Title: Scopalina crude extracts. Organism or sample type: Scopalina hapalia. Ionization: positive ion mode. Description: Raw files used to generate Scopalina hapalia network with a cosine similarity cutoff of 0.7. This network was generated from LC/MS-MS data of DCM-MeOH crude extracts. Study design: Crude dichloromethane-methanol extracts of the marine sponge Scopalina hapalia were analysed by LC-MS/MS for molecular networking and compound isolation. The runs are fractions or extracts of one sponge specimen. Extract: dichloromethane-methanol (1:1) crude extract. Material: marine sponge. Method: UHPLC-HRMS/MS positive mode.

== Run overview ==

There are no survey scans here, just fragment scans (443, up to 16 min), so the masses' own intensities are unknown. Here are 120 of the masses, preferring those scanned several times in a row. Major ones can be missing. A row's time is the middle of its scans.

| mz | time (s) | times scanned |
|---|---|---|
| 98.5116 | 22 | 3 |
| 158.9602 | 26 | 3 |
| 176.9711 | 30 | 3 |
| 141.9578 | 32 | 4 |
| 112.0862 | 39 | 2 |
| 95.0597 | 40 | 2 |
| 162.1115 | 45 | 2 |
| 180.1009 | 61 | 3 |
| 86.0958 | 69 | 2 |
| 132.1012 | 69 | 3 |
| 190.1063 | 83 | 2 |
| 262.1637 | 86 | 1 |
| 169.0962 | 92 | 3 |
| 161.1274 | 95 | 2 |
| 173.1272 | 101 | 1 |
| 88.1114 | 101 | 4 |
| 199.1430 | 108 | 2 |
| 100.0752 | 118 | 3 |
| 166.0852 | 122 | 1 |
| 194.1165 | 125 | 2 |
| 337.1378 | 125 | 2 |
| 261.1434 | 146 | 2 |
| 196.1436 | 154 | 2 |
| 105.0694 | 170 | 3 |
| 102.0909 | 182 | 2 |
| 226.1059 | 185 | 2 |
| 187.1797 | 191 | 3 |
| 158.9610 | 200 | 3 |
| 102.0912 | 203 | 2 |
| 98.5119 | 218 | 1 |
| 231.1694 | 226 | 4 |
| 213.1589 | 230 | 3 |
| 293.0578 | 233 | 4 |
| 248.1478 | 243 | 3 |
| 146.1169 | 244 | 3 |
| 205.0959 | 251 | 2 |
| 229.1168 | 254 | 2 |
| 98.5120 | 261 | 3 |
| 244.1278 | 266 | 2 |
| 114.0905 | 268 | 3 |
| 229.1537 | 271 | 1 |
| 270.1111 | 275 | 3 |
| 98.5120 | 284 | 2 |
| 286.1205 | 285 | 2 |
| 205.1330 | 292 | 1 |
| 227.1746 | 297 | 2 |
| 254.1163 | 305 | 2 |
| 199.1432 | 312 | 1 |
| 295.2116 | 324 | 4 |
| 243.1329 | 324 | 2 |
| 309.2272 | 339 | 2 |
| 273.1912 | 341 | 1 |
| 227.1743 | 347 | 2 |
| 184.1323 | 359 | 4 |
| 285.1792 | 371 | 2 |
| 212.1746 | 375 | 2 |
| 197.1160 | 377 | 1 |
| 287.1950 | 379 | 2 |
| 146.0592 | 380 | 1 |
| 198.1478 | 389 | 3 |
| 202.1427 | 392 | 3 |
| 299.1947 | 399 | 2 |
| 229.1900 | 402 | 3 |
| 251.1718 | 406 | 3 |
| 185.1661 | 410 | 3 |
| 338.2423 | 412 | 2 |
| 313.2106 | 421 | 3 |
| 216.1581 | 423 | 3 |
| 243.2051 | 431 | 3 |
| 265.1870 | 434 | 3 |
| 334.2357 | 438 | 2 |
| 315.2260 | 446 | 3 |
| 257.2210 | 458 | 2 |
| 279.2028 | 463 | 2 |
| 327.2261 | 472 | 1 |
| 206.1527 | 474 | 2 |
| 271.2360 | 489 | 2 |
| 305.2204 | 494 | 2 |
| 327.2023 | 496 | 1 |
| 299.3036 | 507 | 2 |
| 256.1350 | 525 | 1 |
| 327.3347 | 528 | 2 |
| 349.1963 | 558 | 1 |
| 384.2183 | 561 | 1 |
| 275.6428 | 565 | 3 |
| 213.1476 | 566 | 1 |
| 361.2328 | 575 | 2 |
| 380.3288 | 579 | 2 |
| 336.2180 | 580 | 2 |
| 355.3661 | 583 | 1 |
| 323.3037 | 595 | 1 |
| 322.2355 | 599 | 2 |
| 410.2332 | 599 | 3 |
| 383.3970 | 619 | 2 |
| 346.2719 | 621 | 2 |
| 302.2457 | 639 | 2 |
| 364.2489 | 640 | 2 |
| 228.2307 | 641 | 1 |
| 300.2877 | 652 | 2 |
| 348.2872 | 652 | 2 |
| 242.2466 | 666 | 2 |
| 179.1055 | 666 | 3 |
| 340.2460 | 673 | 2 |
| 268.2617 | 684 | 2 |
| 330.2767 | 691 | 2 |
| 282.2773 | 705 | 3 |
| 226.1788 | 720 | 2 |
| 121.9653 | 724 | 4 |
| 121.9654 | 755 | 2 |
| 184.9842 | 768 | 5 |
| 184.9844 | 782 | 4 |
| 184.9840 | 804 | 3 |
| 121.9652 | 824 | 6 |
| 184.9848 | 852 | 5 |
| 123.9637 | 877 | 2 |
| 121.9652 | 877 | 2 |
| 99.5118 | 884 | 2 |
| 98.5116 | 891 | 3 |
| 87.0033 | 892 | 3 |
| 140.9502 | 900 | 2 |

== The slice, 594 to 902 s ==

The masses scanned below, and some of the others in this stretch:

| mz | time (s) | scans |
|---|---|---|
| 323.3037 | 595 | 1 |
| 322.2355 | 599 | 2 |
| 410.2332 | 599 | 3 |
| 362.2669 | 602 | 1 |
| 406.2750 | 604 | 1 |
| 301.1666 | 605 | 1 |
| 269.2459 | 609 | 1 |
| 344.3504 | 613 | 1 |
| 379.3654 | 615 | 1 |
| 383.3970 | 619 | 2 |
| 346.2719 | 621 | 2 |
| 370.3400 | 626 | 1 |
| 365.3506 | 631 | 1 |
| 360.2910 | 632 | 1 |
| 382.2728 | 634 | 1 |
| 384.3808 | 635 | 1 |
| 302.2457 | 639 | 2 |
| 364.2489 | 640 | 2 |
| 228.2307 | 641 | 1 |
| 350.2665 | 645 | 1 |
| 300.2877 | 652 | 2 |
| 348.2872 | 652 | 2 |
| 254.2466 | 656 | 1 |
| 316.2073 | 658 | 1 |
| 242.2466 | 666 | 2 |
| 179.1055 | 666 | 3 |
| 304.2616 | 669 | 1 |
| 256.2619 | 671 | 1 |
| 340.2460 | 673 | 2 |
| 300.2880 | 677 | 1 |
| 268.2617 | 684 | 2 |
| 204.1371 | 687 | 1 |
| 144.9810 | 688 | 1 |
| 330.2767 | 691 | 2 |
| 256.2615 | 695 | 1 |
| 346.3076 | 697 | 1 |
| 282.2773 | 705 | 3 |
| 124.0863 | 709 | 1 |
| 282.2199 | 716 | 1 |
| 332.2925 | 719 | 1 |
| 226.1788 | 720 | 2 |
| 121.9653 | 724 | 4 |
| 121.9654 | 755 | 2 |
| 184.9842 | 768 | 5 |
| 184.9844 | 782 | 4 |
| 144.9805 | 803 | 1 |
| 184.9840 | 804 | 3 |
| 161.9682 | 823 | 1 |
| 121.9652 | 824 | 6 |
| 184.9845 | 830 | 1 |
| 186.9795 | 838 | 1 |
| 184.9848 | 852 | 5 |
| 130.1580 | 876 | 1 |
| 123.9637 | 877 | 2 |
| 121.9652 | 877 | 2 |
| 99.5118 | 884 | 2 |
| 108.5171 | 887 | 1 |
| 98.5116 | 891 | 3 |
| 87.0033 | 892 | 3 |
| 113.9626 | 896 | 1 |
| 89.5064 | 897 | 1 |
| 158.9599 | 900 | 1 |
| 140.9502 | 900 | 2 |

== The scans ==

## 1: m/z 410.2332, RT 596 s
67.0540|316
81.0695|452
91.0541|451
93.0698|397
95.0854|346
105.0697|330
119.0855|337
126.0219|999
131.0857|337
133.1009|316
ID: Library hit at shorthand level: FA 20:5 amide of taurine | C22H35NO4S | [M+H]+.
Fragment ions:
m/z 81.0695 C6H9+
m/z 91.0541 C7H7+
m/z 93.0698 C7H9+
m/z 95.0854 C7H11+
m/z 105.0697 C8H9+
m/z 119.0855 C9H11+
m/z 126.0219 C2H8NO3S+
m/z 131.0857 C10H11+
m/z 133.1009 C10H13+

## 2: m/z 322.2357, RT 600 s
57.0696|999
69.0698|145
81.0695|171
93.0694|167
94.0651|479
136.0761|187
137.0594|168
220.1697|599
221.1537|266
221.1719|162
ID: The ion is C19H32NO3+.
Fragment ions:
m/z 57.0696 C4H9+
m/z 69.0698 C5H9+
m/z 81.0695 C6H9+
m/z 93.0694 C7H9+
m/z 94.0651 C6H8N+
m/z 136.0761 C8H10NO+ loss of C11H22O2
m/z 137.0594 C8H9O2+ loss of C11H23NO
m/z 220.1697 C14H22NO+ loss of C5H10O2
m/z 221.1537 C14H21O2+ loss of C5H11NO

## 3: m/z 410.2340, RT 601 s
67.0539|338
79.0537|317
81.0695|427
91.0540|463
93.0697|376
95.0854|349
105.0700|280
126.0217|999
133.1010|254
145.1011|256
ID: Level 3: C22H35NO4S | [M+H]+ | FA 20:5 amide of taurine or isomer. The chain is known only by its carbons and double bonds.
Fragment ions:
m/z 79.0537 C6H7+
m/z 81.0695 C6H9+
m/z 91.0540 C7H7+
m/z 93.0697 C7H9+
m/z 95.0854 C7H11+
m/z 105.0700 C8H9+
m/z 126.0217 C2H8NO3S+
m/z 133.1010 C10H13+
m/z 145.1011 C11H13+

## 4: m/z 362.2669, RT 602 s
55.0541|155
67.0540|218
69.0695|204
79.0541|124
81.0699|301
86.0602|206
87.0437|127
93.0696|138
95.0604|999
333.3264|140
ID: Tentative composition C22H36NO3+.
Fragment ions:
m/z 55.0541 C4H7+
m/z 67.0540 C5H7+
m/z 69.0695 C5H9+
m/z 79.0541 C6H7+
m/z 81.0699 C6H9+
m/z 86.0602 C4H8NO+
m/z 87.0437 C4H7O2+
m/z 93.0696 C7H9+

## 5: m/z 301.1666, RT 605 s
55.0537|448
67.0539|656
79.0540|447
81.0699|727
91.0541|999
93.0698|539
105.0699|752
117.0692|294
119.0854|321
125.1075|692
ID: By mass alone: 125.1075 C7H13N2+, 119.0854 C9H11+, 117.0692 C9H9+, 105.0699 C8H9+, 93.0698 C7H9+, 91.0541 C7H7+, 81.0699 C6H9+, 79.0540 C6H7+, 67.0539 C5H7+, 55.0537 C4H7+. Commonly read as 91.0541 (benzyl or tropylium), though other structures fit.

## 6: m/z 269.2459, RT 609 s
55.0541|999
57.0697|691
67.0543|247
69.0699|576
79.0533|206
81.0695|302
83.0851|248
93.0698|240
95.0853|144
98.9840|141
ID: By mass alone: 95.0853 C7H11+, 83.0851 C6H11+, 81.0695 C6H9+, 69.0699 C5H9+, 67.0543 C5H7+, 57.0697 C4H9+, 55.0541 C4H7+.

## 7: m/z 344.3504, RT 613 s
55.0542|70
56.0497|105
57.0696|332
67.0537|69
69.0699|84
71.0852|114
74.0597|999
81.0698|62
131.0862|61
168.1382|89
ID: C21H46NO2+; most likely C21H45NO2 as [M+H]+. No structure assigned.
Fragment ions:
m/z 55.0542 C4H7+
m/z 56.0497 C3H6N+
m/z 57.0696 C4H9+
m/z 67.0537 C5H7+
m/z 69.0699 C5H9+
m/z 71.0852 C5H11+
m/z 74.0597 C3H8NO+
m/z 81.0698 C6H9+

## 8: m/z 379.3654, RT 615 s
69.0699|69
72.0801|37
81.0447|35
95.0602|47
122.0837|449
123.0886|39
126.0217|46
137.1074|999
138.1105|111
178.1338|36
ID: Candidate ion formulas, none certain: C24H47N2O+ 0.53. If right, neutral C24H46N2O, [M+H]+. Under C24H47N2O+: fragment formulas: 137.1074 C8H13N2+, 95.0602 C5H7N2+, 69.0699 C5H9+.

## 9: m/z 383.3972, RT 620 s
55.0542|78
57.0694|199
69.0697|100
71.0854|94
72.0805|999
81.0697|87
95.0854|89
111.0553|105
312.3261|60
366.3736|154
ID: Level 3: related to the [M+H]+ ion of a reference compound, CCCCCCCCCCCCCCCCCCC(=O)NCCCCN, with +CH2 (+14.0157 Da). (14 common, 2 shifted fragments) So [M+H]+ of C24H50N2O. Reads as one more CH2 (methylated form or homolog). Treat the relationship as a lead only.
Fragment ions:
m/z 55.0542 C4H7+
m/z 57.0694 C4H9+
m/z 69.0697 C5H9+
m/z 71.0854 C5H11+
m/z 72.0805 C4H10N+
m/z 81.0697 C6H9+
m/z 95.0854 C7H11+
m/z 312.3261 C20H42NO+ loss of C4H9N
m/z 366.3736 C24H48NO+ loss of NH3

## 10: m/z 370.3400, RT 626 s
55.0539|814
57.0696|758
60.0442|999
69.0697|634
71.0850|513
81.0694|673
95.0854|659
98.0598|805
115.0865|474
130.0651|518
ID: Candidate ion formulas, none certain: C21H44N3O2+ 0.46. By mass alone: 130.0651 C9H8N+, 115.0865 C5H11N2O+, 98.0598 C5H8NO+, 95.0854 C7H11+, 81.0694 C6H9+, 71.0850 C5H11+, 69.0697 C5H9+, 60.0442 C2H6NO+, 57.0696 C4H9+, 55.0539 C4H7+. Commonly read as 130.0651 (indole methylene), though other structures fit.

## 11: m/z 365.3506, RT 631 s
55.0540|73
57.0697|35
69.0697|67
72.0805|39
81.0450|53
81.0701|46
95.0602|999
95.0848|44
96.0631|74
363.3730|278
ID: Candidate ion formulas, none certain: C23H45N2O+ 0.49. By mass alone: 95.0602 C5H7N2+, 81.0450 C4H5N2+, 69.0697 C5H9+, 55.0540 C4H7+.

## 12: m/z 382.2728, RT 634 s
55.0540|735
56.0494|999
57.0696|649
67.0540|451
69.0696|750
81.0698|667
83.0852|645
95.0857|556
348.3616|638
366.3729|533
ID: C20H41NNaO2S+; most likely C20H41NO2S as [M+Na]+. No structure assigned. Another ion of the same compound would help confirm this.
Fragment ions:
m/z 55.0540 C4H7+
m/z 56.0494 C3H6N+
m/z 57.0696 C4H9+
m/z 67.0540 C5H7+
m/z 69.0696 C5H9+
m/z 81.0698 C6H9+
m/z 83.0852 C6H11+
m/z 95.0857 C7H11+

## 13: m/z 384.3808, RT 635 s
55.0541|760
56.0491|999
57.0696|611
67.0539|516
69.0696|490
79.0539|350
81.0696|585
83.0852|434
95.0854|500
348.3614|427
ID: Probably SPB 24:1;O2, C24H49NO2, as [M+H]+.
Fragment ions:
m/z 55.0541 C4H7+
m/z 56.0491 C3H6N+
m/z 57.0696 C4H9+
m/z 67.0539 C5H7+
m/z 69.0696 C5H9+
m/z 79.0539 C6H7+
m/z 81.0696 C6H9+
m/z 83.0852 C6H11+
m/z 95.0854 C7H11+
m/z 348.3614 C24H46N+ loss of 2 H2O

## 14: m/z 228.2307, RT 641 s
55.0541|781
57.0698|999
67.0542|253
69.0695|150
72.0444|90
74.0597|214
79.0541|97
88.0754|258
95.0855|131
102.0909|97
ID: [M+H]+ of C14H29NO; a weak lead is Tetradecanamide, CCCCCCCCCCCCCC(N)=O or something close to it.
Fragment ions:
m/z 55.0541 C4H7+ loss of C10H23NO
m/z 57.0698 C4H9+ loss of C10H21NO
m/z 67.0542 C5H7+
m/z 69.0695 C5H9+ loss of C9H21NO
m/z 72.0444 C3H6NO+ loss of C11H24
m/z 74.0597 C3H8NO+ loss of C11H22
m/z 79.0541 C6H7+
m/z 88.0754 C4H10NO+ loss of C10H20
m/z 95.0855 C7H11+
m/z 102.0909 C5H12NO+ loss of C9H18
Ranked candidates for C14H29NO [M+H]+:
0.44 Tetradecanamide, CCCCCCCCCCCCCC(N)=O
0.56 not listed

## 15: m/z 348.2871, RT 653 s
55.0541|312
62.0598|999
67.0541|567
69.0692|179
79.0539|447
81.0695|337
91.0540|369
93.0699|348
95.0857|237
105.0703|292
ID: Lipid NAE 20:4 (C22H37NO2, [M+H]+), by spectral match.
Fragment ions:
m/z 55.0541 C4H7+
m/z 62.0598 C2H8NO+
m/z 67.0541 C5H7+
m/z 69.0692 C5H9+
m/z 79.0539 C6H7+
m/z 81.0695 C6H9+
m/z 91.0540 C7H7+
m/z 93.0699 C7H9+
m/z 95.0857 C7H11+
m/z 105.0703 C8H9+

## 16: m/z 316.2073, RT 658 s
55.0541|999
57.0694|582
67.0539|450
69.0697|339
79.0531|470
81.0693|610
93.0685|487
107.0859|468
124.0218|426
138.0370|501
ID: Candidate ion formulas, none certain: C20H30NS+ 0.27. By mass alone: 107.0859 C8H11+, 81.0693 C6H9+, 69.0697 C5H9+, 67.0539 C5H7+, 57.0694 C4H9+, 55.0541 C4H7+.

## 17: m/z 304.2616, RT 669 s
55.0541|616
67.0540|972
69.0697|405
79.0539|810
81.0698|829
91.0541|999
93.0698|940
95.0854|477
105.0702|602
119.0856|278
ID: The ion is C20H34NO+.
Fragment ions:
m/z 55.0541 C4H7+
m/z 67.0540 C5H7+
m/z 69.0697 C5H9+
m/z 79.0539 C6H7+
m/z 81.0698 C6H9+
m/z 91.0541 C7H7+
m/z 93.0698 C7H9+
m/z 95.0854 C7H11+
m/z 105.0702 C8H9+ loss of C12H25NO
m/z 119.0856 C9H11+ loss of C11H23NO

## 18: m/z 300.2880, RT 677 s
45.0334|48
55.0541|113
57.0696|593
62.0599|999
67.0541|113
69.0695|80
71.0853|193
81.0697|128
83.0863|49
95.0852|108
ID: [M+H]+ of NAE 16:0, C18H37NO2 (rule-based lipid annotation). Branching and the place of the chain on the backbone are not determined.
Fragment ions:
m/z 45.0334 C2H5O+
m/z 55.0541 C4H7+
m/z 57.0696 C4H9+
m/z 62.0599 C2H8NO+
m/z 67.0541 C5H7+
m/z 69.0695 C5H9+
m/z 71.0853 C5H11+
m/z 81.0697 C6H9+
m/z 83.0863 C6H11+
m/z 95.0852 C7H11+

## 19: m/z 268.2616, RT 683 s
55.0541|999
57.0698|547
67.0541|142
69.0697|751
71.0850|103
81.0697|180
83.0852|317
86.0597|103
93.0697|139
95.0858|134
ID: Tentative composition C17H34NO+. This scan alone may not settle the call.
Fragment ions:
m/z 55.0541 C4H7+
m/z 57.0698 C4H9+
m/z 67.0541 C5H7+
m/z 69.0697 C5H9+ loss of C12H25NO
m/z 71.0850 C5H11+ loss of C12H23NO
m/z 81.0697 C6H9+ loss of C11H25NO
m/z 83.0852 C6H11+ loss of C11H23NO
m/z 86.0597 C4H8NO+ loss of C13H26
m/z 93.0697 C7H9+
m/z 95.0858 C7H11+ loss of C10H23NO

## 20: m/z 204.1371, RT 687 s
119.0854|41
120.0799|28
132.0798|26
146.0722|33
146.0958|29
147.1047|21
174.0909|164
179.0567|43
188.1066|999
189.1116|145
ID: C13H18NO+; most likely C13H17NO as [M+H]+. No structure assigned.
Fragment ions:
m/z 119.0854 C9H11+ loss of C4H7NO
m/z 174.0909 C11H12NO+ loss of C2H6
m/z 188.1066 C12H14NO+ loss of CH4

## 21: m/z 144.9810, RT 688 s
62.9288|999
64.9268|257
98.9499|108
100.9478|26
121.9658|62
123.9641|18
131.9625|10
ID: Likely inorganic or metal-containing ion.

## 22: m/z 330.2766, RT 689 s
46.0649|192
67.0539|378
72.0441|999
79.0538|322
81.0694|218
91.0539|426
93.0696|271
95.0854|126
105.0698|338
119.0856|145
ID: The ion is C22H36NO+.
Fragment ions:
m/z 46.0649 C2H8N+
m/z 67.0539 C5H7+
m/z 72.0441 C3H6NO+
m/z 79.0538 C6H7+
m/z 81.0694 C6H9+
m/z 91.0539 C7H7+
m/z 93.0696 C7H9+
m/z 95.0854 C7H11+
m/z 105.0698 C8H9+
m/z 119.0856 C9H11+

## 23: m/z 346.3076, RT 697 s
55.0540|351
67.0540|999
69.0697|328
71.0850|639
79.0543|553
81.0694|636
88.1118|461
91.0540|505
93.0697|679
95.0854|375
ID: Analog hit: *NCCCCC with * = one 22:4 acyl chain | [M+H]+ | delta -56.0626 | -C4H8. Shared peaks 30, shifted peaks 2. That gives C23H39NO ([M+H]+). Most simply C4H8 fewer (shorter chain), position undetermined. The formula is firmer than the structure.
Fragment ions:
m/z 55.0540 C4H7+
m/z 67.0540 C5H7+
m/z 69.0697 C5H9+
m/z 71.0850 C5H11+
m/z 79.0543 C6H7+
m/z 81.0694 C6H9+
m/z 88.1118 C5H14N+
m/z 91.0540 C7H7+
m/z 93.0697 C7H9+
m/z 95.0854 C7H11+

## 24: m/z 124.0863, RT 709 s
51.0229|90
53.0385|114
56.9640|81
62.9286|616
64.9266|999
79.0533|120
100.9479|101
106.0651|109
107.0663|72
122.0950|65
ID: Tentative composition C6H10N3+. This spectrum alone may not be enough to confirm it. Much of the strong signal is not assigned to this ion.

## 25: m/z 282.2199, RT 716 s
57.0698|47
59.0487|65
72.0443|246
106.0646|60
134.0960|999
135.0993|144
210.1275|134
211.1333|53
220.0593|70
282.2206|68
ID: Tentatively N-phenyl-4-(2,4,4-trimethylpentan-2-yl)aniline, CC(C)(C)CC(C)(C)c1ccc(Nc2ccccc2)cc1 (C20H27N, [M+H]+). Class: Benzene and substituted derivatives.
Fragment ions:
m/z 57.0698 C4H9+
m/z 106.0646 C7H8N+ loss of C13H20
m/z 134.0960 C9H12N+ loss of C11H16
m/z 210.1275 C15H16N+ loss of C5H12
m/z 282.2206 precursor
Ranked candidates for C20H27N [M+H]+:
0.53 N-phenyl-4-(2,4,4-trimethylpentan-2-yl)aniline, CC(C)(C)CC(C)(C)c1ccc(Nc2ccccc2)cc1
0.10 DBDPA, CC(C)(C)c1ccc(Nc2ccc(C(C)(C)C)cc2)cc1
0.06 4-(2-methylheptan-2-yl)-N-phenylaniline, CCCCCC(C)(C)c1ccc(Nc2ccccc2)cc1
0.31 not listed

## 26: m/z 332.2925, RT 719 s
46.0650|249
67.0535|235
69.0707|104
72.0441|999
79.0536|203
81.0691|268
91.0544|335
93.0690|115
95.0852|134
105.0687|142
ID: Tentatively the lipid FA 20:4 amide of dimethylamine (C22H37NO, [M+H]+).
Fragment ions:
m/z 46.0650 C2H8N+
m/z 67.0535 C5H7+
m/z 69.0707 C5H9+
m/z 72.0441 C3H6NO+
m/z 79.0536 C6H7+
m/z 81.0691 C6H9+
m/z 91.0544 C7H7+
m/z 93.0690 C7H9+
m/z 95.0852 C7H11+
m/z 105.0687 C8H9+

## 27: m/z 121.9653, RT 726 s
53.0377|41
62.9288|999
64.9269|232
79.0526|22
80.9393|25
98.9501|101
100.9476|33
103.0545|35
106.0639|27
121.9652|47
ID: Likely inorganic or metal-containing ion.

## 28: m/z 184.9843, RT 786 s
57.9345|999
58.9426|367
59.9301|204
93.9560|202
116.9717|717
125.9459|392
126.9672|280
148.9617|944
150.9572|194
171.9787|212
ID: Likely inorganic or metal-containing ion.

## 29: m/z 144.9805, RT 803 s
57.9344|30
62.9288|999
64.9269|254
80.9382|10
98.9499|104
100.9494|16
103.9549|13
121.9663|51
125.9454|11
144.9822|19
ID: Likely inorganic or metal-containing ion.

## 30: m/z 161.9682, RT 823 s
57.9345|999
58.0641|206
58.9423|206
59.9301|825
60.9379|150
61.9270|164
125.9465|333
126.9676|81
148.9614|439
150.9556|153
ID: Likely inorganic or metal-containing ion.

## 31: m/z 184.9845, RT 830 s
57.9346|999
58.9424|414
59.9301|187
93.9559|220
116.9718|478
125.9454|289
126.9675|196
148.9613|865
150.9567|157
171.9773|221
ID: Likely inorganic or metal-containing ion.

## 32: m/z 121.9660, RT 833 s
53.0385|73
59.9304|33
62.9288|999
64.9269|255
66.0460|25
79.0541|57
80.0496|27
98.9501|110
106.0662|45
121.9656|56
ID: Likely inorganic or metal-containing ion.

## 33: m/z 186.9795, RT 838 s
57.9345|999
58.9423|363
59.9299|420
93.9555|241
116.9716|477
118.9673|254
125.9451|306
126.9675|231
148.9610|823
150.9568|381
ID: Likely inorganic or metal-containing ion.

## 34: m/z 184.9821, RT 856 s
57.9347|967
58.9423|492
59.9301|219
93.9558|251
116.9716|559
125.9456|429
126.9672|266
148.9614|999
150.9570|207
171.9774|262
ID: Likely inorganic or metal-containing ion.

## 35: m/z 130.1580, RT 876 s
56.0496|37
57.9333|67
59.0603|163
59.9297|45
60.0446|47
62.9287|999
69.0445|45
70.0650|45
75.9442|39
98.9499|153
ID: Tentative composition C8H20N+. Much of the strong signal is not assigned to this ion.

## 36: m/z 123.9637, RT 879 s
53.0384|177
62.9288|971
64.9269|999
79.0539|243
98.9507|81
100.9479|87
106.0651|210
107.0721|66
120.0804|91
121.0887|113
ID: Unassigned.

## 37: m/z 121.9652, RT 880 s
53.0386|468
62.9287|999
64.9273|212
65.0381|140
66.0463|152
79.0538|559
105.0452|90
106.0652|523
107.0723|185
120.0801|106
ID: Likely inorganic or metal-containing ion. This scan alone may not settle the call.

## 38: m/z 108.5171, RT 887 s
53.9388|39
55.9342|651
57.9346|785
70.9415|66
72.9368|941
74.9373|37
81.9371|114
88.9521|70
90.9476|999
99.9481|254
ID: Likely inorganic or metal-containing ion.

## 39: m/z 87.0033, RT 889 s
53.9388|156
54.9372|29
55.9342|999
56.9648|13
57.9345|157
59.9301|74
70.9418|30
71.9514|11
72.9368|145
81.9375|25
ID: Likely inorganic or metal-containing ion.

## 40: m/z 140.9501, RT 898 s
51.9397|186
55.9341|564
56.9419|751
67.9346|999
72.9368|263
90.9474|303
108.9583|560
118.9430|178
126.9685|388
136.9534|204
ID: Likely inorganic or metal-containing ion.

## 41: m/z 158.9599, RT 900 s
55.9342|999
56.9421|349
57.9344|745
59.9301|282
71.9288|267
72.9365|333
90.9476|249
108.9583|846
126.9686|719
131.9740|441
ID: Likely inorganic or metal-containing ion.

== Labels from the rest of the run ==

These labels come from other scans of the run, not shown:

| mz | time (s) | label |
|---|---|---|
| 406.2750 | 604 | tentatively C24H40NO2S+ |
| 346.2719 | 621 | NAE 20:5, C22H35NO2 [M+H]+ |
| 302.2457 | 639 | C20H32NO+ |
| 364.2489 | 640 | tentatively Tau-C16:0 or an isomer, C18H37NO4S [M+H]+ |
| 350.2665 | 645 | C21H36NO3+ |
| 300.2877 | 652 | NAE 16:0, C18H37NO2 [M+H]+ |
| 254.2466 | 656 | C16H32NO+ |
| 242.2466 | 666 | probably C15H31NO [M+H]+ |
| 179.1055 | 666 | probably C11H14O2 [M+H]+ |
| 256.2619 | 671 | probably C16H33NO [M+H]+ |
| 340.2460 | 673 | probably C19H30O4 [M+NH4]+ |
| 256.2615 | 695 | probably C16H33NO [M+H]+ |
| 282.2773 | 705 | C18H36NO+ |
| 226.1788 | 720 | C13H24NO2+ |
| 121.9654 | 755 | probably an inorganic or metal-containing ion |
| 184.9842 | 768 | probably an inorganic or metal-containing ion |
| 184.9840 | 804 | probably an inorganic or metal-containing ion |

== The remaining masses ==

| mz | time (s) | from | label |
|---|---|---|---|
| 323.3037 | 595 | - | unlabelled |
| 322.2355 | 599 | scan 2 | C19H32NO3+ |
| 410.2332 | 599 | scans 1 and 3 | putatively FA 20:5 amide of taurine, C22H35NO4S [M+H]+ |
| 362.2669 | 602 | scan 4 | tentatively C22H36NO3+ |
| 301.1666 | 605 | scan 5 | unlabelled |
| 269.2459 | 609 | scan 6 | unlabelled |
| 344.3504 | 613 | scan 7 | probably C21H45NO2 [M+H]+ |
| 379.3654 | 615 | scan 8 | unlabelled |
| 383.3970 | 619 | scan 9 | probably C24H50N2O [M+H]+ |
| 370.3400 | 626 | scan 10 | unlabelled |
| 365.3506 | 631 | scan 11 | unlabelled |
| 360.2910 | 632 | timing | probably [M+H]+ of the molecule that gives 382.2728 (C20H41NO2S) |
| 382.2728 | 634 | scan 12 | probably C20H41NO2S [M+Na]+ |
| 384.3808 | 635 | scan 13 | likely SPB 24:1;O2, C24H49NO2 [M+H]+ |
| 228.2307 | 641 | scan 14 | tentatively Tetradecanamide or an isomer, C14H29NO [M+H]+, usually a lab contaminant |
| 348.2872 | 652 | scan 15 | putatively NAE 20:4, C22H37NO2 [M+H]+ |
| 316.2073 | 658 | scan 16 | unlabelled |
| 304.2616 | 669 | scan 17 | C20H34NO+ |
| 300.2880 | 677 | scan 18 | NAE 16:0, C18H37NO2 [M+H]+ |
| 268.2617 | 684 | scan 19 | tentatively C17H34NO+ |
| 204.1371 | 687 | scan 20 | probably C13H17NO [M+H]+ |
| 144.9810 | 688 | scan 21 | probably an inorganic or metal-containing ion |
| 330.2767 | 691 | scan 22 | C22H36NO+ |
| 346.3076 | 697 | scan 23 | probably C23H39NO [M+H]+ |
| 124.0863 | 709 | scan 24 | tentatively C6H10N3+ (the spectrum may be mixed) |
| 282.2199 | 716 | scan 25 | tentatively N-phenyl-4-(2,4,4-trimethylpentan-2-yl)aniline, C20H27N [M+H]+, usually a lab contaminant |
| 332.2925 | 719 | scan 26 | tentatively FA 20:4 amide of dimethylamine, C22H37NO [M+H]+ |
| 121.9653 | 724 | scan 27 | probably an inorganic or metal-containing ion |
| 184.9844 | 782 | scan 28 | probably an inorganic or metal-containing ion |
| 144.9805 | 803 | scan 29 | probably an inorganic or metal-containing ion |
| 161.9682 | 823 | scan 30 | probably an inorganic or metal-containing ion |
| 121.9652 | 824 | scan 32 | probably an inorganic or metal-containing ion |
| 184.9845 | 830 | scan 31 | probably an inorganic or metal-containing ion |
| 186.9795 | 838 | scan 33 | probably an inorganic or metal-containing ion |
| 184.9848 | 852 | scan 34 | probably an inorganic or metal-containing ion |
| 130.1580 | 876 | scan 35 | tentatively C8H20N+ (the spectrum may be mixed) |
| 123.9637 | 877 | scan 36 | unlabelled |
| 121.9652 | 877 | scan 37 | probably an inorganic or metal-containing ion |
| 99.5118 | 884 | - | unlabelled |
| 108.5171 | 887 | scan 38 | probably an inorganic or metal-containing ion |
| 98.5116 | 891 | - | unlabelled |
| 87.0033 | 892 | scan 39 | probably an inorganic or metal-containing ion |
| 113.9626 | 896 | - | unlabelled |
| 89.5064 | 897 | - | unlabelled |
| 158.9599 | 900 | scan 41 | probably an inorganic or metal-containing ion |
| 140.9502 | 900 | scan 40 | probably an inorganic or metal-containing ion |

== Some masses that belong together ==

- At 634 s, 2 masses probably come from one molecule, C20H41NO2S: 382.2728 [M+Na]+ and 360.2910 [M+H]+.